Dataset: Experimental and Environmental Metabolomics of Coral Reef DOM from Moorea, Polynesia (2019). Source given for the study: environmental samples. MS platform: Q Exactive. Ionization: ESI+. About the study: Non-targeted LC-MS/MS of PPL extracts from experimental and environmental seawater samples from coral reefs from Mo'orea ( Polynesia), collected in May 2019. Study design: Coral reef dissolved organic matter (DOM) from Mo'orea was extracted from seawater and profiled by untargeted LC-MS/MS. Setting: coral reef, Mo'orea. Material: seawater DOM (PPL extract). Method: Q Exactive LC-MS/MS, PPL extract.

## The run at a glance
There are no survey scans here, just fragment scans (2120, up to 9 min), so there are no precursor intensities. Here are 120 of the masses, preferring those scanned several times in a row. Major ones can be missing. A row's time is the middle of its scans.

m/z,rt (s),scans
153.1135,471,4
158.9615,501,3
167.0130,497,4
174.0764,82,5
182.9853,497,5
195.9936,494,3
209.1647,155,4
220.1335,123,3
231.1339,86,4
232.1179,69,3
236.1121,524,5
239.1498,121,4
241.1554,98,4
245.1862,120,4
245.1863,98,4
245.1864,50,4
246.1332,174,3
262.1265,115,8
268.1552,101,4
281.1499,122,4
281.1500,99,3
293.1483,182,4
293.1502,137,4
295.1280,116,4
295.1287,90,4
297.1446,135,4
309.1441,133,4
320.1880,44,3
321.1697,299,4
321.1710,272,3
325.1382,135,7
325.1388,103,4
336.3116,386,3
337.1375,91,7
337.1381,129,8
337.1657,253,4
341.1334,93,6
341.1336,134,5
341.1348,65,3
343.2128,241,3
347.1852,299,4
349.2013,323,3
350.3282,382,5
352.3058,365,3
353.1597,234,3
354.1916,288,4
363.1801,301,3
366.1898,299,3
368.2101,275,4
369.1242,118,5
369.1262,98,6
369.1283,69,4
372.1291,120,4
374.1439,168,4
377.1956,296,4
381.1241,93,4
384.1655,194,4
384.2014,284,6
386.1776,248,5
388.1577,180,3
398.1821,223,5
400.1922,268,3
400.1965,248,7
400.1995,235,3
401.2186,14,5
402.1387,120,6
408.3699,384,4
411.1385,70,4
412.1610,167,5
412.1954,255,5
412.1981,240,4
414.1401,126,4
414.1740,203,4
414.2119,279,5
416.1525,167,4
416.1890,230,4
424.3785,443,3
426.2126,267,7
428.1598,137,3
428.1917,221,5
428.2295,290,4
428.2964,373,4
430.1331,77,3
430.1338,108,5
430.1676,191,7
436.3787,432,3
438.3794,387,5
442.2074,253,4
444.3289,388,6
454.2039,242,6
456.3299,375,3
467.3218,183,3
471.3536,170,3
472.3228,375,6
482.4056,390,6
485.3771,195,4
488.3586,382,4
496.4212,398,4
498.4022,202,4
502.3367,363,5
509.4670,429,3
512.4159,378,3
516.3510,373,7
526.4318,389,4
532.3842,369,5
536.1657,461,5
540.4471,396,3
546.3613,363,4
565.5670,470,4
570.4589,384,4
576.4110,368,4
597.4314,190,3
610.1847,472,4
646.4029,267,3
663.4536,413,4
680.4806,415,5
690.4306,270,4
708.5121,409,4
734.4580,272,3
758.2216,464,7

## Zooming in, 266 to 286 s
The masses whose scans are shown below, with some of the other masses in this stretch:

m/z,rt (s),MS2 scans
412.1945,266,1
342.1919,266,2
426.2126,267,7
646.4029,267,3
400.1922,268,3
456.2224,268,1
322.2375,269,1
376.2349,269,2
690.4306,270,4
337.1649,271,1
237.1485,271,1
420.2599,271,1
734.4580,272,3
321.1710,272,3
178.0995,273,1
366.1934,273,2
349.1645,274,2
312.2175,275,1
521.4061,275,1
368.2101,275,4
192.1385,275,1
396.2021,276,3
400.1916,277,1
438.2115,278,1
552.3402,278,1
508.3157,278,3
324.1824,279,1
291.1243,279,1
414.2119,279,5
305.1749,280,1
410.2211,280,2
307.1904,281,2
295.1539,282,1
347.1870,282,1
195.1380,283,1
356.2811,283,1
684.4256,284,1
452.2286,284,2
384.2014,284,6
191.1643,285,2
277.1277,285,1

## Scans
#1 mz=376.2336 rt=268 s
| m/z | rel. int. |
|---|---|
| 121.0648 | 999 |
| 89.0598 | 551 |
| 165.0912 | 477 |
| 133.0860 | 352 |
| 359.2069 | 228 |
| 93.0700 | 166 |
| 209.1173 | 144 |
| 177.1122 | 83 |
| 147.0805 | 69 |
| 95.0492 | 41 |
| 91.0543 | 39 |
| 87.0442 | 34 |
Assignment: Likely OCCOCCOCCOCCOCCOCCOc1ccccc1 (C18H30O7, [M+NH4]+). Estimated probability 0.78. Class: Phenol ethers.
Chance of each structure for C18H30O7 [M+NH4]+:
78% OCCOCCOCCOCCOCCOCCOc1ccccc1
22% not listed
Fragment ions:
359.2069: C18H31O7+ (NH3 lost)
177.1122: C8H17O4+ (*CCOCCOCCOCCO)
165.0912: C10H13O2+ (*CCOCCOc1ccccc1)
147.0805: C10H11O+
133.0860: C6H13O3+ (*CCOCCOCCO)
121.0648: C8H9O+ (*CCOc1ccccc1)
95.0492: C6H7O+ (*Oc1ccccc1)
93.0700: C7H9+
89.0598: C4H9O2+ (*CCOCCO)

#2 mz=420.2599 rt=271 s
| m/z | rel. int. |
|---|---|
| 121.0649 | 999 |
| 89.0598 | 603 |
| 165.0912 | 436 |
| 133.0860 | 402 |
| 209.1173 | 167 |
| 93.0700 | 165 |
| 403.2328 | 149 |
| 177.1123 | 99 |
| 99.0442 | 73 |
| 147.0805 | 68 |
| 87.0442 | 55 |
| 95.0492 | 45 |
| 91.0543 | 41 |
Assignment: Likely OCCOCCOCCOCCOCCOCCOCCOc1ccccc1 (C20H34O8, [M+NH4]+). Estimated probability 0.78. Class: Phenol ethers.
Chance of each structure for C20H34O8 [M+NH4]+:
78% OCCOCCOCCOCCOCCOCCOCCOc1ccccc1
22% not listed
Fragment ions:
403.2328: C20H35O8+ (NH3 lost)
209.1173: C12H17O3+ (*CCOCCOCCOc1ccccc1)
177.1123: C8H17O4+ (*CCOCCOCCOCCO)
165.0912: C10H13O2+ (*CCOCCOc1ccccc1)
147.0805: C10H11O+
133.0860: C6H13O3+ (*CCOCCOCCO)
121.0649: C8H9O+ (*CCOc1ccccc1)
99.0442: C5H7O2+
95.0492: C6H7O+ (*Oc1ccccc1)
93.0700: C7H9+
91.0543: C7H7+
89.0598: C4H9O2+ (*CCOCCO)
87.0442: C4H7O2+

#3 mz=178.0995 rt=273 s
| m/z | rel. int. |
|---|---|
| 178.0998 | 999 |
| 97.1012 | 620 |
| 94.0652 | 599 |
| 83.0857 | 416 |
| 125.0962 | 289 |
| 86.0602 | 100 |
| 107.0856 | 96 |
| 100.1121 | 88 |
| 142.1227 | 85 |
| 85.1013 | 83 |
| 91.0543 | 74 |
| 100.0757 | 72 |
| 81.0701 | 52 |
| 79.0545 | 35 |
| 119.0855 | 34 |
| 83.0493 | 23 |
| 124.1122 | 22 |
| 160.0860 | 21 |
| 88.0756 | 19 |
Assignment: [M+H]+ of C8H16ClNO; best candidate, uncertain: 8-chlorooctanamide, NC(=O)CCCCCCCCl. Estimated probability 0.61.
Chance of each structure for C8H16ClNO [M+H]+:
61% 8-chlorooctanamide, NC(=O)CCCCCCCCl
39% not listed
Fragment ions:
178.0998: precursor
142.1227: C8H16NO+ (HCl lost)
100.1121: C6H14N+ (C2H3ClO lost)
100.0757: C5H10NO+ (C3H7Cl lost)
97.1012: C7H13+ (CH4ClNO lost)
86.0602: C4H8NO+ (C4H9Cl lost)
85.1013: C6H13+ (C2H4ClNO lost)
83.0857: C6H11+ (C2H6ClNO lost)
81.0701: C6H9+
79.0545: C6H7+

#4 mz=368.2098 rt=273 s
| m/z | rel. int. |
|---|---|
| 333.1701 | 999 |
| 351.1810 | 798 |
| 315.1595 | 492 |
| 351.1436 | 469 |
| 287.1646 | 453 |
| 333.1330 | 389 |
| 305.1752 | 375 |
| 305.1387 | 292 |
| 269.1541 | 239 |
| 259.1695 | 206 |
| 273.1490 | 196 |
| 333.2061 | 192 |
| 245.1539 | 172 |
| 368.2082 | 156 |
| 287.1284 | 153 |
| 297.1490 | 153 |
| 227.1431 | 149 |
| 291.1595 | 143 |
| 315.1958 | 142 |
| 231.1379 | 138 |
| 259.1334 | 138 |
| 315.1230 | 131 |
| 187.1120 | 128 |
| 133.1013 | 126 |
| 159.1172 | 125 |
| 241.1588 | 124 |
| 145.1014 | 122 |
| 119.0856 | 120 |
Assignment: Probably not a sample metabolite as such: calcium adduct ion, CaC18H34NO4+. Estimated probability 0.53.

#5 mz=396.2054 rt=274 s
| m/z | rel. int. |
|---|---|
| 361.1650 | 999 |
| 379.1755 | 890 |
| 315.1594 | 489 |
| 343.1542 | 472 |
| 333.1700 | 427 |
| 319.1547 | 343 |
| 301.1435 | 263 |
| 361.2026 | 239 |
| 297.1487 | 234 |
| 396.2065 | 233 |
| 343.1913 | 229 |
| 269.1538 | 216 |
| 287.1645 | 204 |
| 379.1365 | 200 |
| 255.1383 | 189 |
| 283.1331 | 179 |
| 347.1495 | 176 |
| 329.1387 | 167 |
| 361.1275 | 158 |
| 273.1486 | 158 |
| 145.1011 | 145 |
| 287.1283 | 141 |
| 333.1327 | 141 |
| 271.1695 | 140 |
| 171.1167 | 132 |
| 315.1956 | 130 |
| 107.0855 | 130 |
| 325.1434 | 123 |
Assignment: Fragments with one fitting formula: 171.1167 C13H15+, 145.1011 C11H13+, 107.0855 C8H11+.

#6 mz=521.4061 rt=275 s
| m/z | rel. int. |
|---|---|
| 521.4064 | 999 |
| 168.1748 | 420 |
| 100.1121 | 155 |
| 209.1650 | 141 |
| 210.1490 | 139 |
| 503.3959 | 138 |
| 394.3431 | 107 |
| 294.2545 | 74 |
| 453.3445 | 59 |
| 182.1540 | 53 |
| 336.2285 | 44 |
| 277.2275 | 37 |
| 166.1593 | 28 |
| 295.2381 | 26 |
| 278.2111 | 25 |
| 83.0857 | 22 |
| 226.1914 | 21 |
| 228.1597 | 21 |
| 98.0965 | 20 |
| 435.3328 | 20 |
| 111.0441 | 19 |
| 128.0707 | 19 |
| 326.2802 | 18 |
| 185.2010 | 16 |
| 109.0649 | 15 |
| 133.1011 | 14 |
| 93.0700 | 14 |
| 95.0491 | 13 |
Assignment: Likely formula C29H52N4O4 ([M+H]+, ion C29H53N4O4+). Estimated probability 0.87.
Fragment ions:
521.4064: precursor
503.3959: C29H51N4O3+ (H2O lost)
453.3445: C24H45N4O4+ (C5H8 lost)
435.3328: C24H43N4O3+ (C5H10O lost)
394.3431: C23H44N3O2+ (C6H9NO2 lost)
336.2285: C18H30N3O3+ (C11H23NO lost)
326.2802: C18H36N3O2+ (C11H17NO2 lost)
295.2381: C17H31N2O2+
294.2545: C17H32N3O+
278.2111: C17H28NO2+
277.2275: C17H29N2O+
228.1597: C12H22NO3+
226.1914: C12H24N3O+
210.1490: C12H20NO2+
209.1650: C12H21N2O+
182.1540: C11H20NO+
168.1748: C11H22N+
166.1593: C11H20N+
128.0707: C6H10NO2+
111.0441: C6H7O2+
100.1121: C6H14N+
98.0965: C6H12N+
83.0857: C6H11+

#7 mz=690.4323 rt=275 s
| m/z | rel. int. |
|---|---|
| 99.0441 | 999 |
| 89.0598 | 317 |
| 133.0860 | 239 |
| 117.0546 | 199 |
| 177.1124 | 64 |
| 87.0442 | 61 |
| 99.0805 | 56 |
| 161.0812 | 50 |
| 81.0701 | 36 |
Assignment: Fragments with one fitting formula: 133.0860 C6H13O3+, 117.0546 C5H9O3+, 99.0805 C6H11O+, 99.0441 C5H7O2+, 89.0598 C4H9O2+, 87.0442 C4H7O2+. Possible markers: 133.0860 (polyethylene glycol unit), 89.0598 (polyethylene glycol unit). Tentative formulas, best first: C37H60N3O9+, score 0.28; C35H65NO10P+, score 0.22.

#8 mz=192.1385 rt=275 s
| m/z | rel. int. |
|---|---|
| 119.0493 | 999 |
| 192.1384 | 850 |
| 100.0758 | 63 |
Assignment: The ion is C12H18NO+. Estimated probability 1.00. Class: Benzene and substituted derivatives.
Fragment ions:
192.1384: precursor
119.0493: C8H7O+ (C4H11N lost)
100.0758: C5H10NO+ (C7H8 lost)

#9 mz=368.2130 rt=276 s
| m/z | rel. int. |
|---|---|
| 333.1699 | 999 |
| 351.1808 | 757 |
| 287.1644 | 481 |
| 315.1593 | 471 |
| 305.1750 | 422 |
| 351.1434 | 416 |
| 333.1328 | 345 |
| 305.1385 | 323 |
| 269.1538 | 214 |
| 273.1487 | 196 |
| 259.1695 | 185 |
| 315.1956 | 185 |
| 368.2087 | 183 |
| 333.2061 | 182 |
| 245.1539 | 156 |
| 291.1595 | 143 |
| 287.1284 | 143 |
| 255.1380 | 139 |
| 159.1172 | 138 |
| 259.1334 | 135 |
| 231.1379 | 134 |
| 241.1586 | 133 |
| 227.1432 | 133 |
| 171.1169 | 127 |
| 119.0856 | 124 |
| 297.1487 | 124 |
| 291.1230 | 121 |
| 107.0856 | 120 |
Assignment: Probably not a sample metabolite as such: calcium adduct ion, CaC18H34NO4+. Estimated probability 0.53.

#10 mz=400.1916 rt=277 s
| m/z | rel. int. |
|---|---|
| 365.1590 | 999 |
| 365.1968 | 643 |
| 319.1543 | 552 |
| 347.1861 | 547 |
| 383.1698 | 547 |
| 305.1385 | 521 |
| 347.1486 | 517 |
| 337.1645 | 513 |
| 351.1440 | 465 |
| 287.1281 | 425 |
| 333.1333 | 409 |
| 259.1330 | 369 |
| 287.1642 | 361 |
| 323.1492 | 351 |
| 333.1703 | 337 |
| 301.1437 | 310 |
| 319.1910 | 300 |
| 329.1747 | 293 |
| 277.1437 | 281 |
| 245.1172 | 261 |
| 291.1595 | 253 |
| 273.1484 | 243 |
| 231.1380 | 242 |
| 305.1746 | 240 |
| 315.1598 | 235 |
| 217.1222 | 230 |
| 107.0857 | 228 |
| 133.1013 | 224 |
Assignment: Likely metal adduct ion. Estimated probability 0.59.

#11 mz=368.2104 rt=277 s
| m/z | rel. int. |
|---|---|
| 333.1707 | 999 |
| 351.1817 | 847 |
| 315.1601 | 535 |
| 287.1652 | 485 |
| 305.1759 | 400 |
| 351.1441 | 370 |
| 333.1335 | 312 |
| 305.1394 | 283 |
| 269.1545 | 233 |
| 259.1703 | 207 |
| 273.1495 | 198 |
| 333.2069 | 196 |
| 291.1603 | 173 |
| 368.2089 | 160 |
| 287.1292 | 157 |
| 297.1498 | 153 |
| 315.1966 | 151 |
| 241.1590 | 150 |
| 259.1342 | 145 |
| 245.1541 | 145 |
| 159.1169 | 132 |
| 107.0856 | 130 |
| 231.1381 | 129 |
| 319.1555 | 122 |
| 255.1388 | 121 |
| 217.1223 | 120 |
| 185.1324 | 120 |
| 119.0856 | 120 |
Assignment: Probably not a sample metabolite as such: calcium adduct ion, CaC18H34NO4+. Estimated probability 0.53.

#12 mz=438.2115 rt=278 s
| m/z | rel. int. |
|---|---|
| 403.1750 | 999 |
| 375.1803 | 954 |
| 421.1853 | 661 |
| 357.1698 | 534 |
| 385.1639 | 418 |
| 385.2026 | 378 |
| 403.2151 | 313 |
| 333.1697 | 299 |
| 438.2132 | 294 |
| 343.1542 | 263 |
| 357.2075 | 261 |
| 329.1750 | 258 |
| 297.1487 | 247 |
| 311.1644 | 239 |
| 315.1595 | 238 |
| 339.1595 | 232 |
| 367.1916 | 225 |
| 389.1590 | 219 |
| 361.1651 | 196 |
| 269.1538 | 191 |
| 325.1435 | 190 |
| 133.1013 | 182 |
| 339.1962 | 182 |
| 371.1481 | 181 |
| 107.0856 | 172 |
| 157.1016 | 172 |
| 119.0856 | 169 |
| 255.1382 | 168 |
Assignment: Likely formula C22H28O8 ([M+NH4]+, ion C22H32NO8+). Estimated probability 0.97.
Fragment ions:
438.2132: precursor
421.1853: C22H29O8+ (NH3 lost)
403.1750: C22H27O7+ (H2O + NH3 lost)
389.1590: C21H25O7+
385.1639: C22H25O6+ (2 H2O + NH3 lost)
375.1803: C21H27O6+ (CH5NO2 lost)
371.1481: C21H23O6+
361.1651: C20H25O6+ (C2H7NO2 lost)
357.1698: C21H25O5+
343.1542: C20H23O5+
339.1595: C21H23O4+
333.1697: C19H25O5+ (C3H7NO3 lost)
329.1750: C20H25O4+ (C2H7NO4 lost)
325.1435: C20H21O4+
315.1595: C19H23O4+ (C3H9NO4 lost)
311.1644: C20H23O3+
297.1487: C19H21O3+
269.1538: C18H21O2+ (C4H11NO6 lost)
255.1382: C17H19O2+ (C5H13NO6 lost)
157.1016: C12H13+
133.1013: C10H13+
119.0856: C9H11+
107.0856: C8H11+

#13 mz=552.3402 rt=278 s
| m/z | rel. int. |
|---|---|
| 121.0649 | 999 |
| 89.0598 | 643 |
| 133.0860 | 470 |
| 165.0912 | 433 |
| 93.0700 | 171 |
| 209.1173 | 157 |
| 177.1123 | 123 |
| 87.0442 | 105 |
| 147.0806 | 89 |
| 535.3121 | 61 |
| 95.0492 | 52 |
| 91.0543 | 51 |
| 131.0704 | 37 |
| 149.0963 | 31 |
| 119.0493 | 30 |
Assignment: Likely OCCOCCOCCOCCOCCOCCOCCOCCOCCOCCOc1ccccc1 (C26H46O11, [M+NH4]+). Estimated probability 0.74.
Chance of each structure for C26H46O11 [M+NH4]+:
74% OCCOCCOCCOCCOCCOCCOCCOCCOCCOCCOc1ccccc1
26% not listed
Fragment ions:
535.3121: C26H47O11+ (NH3 lost)
209.1173: C12H17O3+ (*CCOCCOCCOc1ccccc1)
177.1123: C8H17O4+ (*CCOCCOCCOCCO)
165.0912: C10H13O2+ (*CCOCCOc1ccccc1)
147.0806: C10H11O+
133.0860: C6H13O3+ (*CCOCCOCCO)
121.0649: C8H9O+ (*CCOc1ccccc1)
95.0492: C6H7O+ (*Oc1ccccc1)
93.0700: C7H9+
91.0543: C7H7+
89.0598: C4H9O2+ (*CCOCCO)
87.0442: C4H7O2+

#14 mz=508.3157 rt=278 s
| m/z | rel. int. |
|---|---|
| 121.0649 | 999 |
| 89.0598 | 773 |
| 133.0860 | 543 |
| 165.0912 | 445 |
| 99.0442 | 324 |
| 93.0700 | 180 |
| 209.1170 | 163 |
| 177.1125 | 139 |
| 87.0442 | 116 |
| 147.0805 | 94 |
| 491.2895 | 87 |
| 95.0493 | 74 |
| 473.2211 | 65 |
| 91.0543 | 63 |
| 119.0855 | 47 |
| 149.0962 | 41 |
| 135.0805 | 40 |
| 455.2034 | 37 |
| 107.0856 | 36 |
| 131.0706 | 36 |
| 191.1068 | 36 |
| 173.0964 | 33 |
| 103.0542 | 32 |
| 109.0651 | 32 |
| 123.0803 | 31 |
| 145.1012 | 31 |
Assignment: Fragments with one fitting formula: 133.0860 C6H13O3+, 121.0649 C8H9O+, 99.0442 C5H7O2+, 95.0493 C6H7O+, 93.0700 C7H9+, 91.0543 C7H7+, 89.0598 C4H9O2+, 87.0442 C4H7O2+. Possible markers: 133.0860 (polyethylene glycol unit), 89.0598 (polyethylene glycol unit).

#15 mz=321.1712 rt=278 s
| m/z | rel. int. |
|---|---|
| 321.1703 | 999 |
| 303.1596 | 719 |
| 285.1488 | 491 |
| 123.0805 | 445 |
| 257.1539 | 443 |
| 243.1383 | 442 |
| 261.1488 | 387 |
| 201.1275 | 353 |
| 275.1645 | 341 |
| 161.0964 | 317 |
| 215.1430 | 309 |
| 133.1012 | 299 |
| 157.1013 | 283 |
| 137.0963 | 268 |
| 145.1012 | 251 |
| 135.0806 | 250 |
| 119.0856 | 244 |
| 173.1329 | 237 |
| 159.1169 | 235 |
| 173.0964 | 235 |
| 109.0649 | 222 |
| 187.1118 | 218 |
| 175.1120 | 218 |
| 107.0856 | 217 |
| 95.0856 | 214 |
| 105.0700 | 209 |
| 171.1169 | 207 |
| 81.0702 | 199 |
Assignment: The ion is C18H25O5+. Estimated probability 1.00.
Fragment ions:
321.1703: precursor
303.1596: C18H23O4+ (H2O lost)
285.1488: C18H21O3+ (2 H2O lost)
275.1645: C17H23O3+ (CH2O2 lost)
261.1488: C16H21O3+ (C2H4O2 lost)
257.1539: C17H21O2+ (CH2O2 + H2O lost)
243.1383: C16H19O2+ (C2H6O3 lost)
215.1430: C15H19O+ (C3H6O4 lost)
201.1275: C14H17O+ (C4H8O4 lost)
187.1118: C13H15O+ (C5H10O4 lost)
175.1120: C12H15O+ (C6H10O4 lost)
173.1329: C13H17+ (C5H8O5 lost)
173.0964: C12H13O+ (C6H12O4 lost)
171.1169: C13H15+ (C5H10O5 lost)
161.0964: C11H13O+ (C7H12O4 lost)
159.1169: C12H15+ (C6H10O5 lost)
157.1013: C12H13+ (C6H12O5 lost)
145.1012: C11H13+ (C7H12O5 lost)
137.0963: C9H13O+ (C9H12O4 lost)
135.0806: C9H11O+ (C9H14O4 lost)
133.1012: C10H13+ (C8H12O5 lost)
123.0805: C8H11O+ (C10H14O4 lost)
119.0856: C9H11+
109.0649: C7H9O+
107.0856: C8H11+
105.0700: C8H9+
95.0856: C7H11+
81.0702: C6H9+

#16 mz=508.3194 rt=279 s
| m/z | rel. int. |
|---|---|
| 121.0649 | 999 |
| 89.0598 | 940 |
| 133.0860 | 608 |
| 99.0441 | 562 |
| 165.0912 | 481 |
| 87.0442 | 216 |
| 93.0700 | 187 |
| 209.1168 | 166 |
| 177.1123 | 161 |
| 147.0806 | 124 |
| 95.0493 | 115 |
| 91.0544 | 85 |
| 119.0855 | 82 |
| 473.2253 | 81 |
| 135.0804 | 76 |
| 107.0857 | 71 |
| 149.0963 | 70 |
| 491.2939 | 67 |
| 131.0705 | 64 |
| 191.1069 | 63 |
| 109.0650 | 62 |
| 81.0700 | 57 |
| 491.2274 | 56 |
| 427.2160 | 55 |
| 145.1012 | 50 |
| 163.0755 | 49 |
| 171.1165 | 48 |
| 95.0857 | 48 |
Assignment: Fragments with one fitting formula: 149.0963 C10H13O+, 135.0804 C9H11O+, 133.0860 C6H13O3+, 131.0705 C6H11O3+, 121.0649 C8H9O+, 119.0855 C9H11+, 109.0650 C7H9O+, 107.0857 C8H11+, 99.0441 C5H7O2+, 95.0493 C6H7O+, 93.0700 C7H9+, 91.0544 C7H7+, 89.0598 C4H9O2+, 87.0442 C4H7O2+, 81.0700 C6H9+. Possible markers: 133.0860 (polyethylene glycol unit), 89.0598 (polyethylene glycol unit).

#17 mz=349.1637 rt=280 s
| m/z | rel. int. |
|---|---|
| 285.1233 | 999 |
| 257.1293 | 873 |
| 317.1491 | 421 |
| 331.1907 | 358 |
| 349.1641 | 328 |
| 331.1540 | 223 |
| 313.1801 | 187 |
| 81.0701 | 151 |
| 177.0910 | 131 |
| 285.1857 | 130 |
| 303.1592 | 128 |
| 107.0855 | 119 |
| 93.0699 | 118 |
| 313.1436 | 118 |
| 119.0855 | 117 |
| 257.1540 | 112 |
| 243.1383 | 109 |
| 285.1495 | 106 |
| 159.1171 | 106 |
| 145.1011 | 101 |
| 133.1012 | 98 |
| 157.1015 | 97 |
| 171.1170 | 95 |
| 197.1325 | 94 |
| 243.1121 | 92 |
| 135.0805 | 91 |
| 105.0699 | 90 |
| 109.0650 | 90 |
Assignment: Likely formula C19H24O6 ([M+H]+, ion C19H25O6+). Some main peaks are unassigned, so the spectrum may be mixed.

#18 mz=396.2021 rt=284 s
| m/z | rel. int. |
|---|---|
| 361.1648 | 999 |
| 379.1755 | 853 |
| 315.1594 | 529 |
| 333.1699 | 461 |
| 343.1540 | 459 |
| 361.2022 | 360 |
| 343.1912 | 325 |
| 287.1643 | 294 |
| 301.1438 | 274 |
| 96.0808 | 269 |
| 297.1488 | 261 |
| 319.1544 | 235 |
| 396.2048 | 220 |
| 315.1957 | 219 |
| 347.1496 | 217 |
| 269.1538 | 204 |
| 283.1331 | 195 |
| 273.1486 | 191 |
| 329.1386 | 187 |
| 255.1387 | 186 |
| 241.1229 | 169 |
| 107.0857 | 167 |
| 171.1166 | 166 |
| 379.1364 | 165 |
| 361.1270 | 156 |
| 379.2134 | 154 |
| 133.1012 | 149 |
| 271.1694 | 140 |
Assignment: The ion is C20H30NO7+. Estimated probability 1.00.
Fragment ions:
396.2048: precursor
379.1755: C20H27O7+ (NH3 lost)
361.1648: C20H25O6+ (H2O + NH3 lost)
347.1496: C19H23O6+
343.1540: C20H23O5+ (2 H2O + NH3 lost)
333.1699: C19H25O5+ (CH5NO2 lost)
329.1386: C19H21O5+
319.1544: C18H23O5+ (C2H7NO2 lost)
315.1594: C19H23O4+
301.1438: C18H21O4+
297.1488: C19H21O3+
287.1643: C18H23O3+ (C2H7NO4 lost)
283.1331: C18H19O3+
273.1486: C17H21O3+ (C3H9NO4 lost)
271.1694: C18H23O2+ (C2H7NO5 lost)
269.1538: C18H21O2+
255.1387: C17H19O2+
171.1166: C13H15+
133.1012: C10H13+
107.0857: C8H11+

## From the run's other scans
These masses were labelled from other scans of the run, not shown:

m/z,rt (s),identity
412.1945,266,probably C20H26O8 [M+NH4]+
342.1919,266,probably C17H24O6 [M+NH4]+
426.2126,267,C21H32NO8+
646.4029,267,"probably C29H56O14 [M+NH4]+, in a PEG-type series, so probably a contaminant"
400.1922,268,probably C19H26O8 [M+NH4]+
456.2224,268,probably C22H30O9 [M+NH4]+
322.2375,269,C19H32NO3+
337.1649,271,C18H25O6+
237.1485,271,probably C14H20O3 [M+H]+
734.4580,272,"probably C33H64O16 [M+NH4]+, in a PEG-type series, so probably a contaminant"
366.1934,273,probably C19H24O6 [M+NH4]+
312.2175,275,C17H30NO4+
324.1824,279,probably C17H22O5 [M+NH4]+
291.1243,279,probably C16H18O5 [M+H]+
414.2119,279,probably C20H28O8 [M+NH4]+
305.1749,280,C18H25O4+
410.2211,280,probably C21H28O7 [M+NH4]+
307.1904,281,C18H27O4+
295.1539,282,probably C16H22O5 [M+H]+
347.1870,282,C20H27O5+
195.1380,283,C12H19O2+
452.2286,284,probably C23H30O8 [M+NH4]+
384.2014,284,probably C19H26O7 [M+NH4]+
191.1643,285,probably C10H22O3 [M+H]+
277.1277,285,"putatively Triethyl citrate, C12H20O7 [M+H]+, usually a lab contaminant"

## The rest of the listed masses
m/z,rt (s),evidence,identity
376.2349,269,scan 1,"likely OCCOCCOCCOCCOCCOCCOc1ccccc1, C18H30O7 [M+NH4]+, usually a lab contaminant"
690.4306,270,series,"likely an ethoxylated polymer, in a series 44.026 Da apart in neutral mass"
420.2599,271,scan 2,"likely OCCOCCOCCOCCOCCOCCOCCOc1ccccc1, C20H34O8 [M+NH4]+, usually a lab contaminant"
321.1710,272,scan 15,C18H25O5+
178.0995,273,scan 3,"tentatively 8-chlorooctanamide, C8H16ClNO [M+H]+"
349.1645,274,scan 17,probably C19H24O6 [M+H]+ (the spectrum may be mixed)
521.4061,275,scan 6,probably C29H52N4O4 [M+H]+
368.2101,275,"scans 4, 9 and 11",probably a calcium adduct ion
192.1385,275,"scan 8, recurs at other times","C12H18NO+ (perhaps background, or a peak's tail)"
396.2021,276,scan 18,C20H30NO7+
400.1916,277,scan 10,probably a metal adduct ion
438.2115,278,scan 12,probably C22H28O8 [M+NH4]+
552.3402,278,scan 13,"likely OCCOCCOCCOCCOCCOCCOCCOCCOCCOCCOc1ccccc1, C26H46O11 [M+NH4]+, usually a lab contaminant"
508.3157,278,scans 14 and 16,unknown
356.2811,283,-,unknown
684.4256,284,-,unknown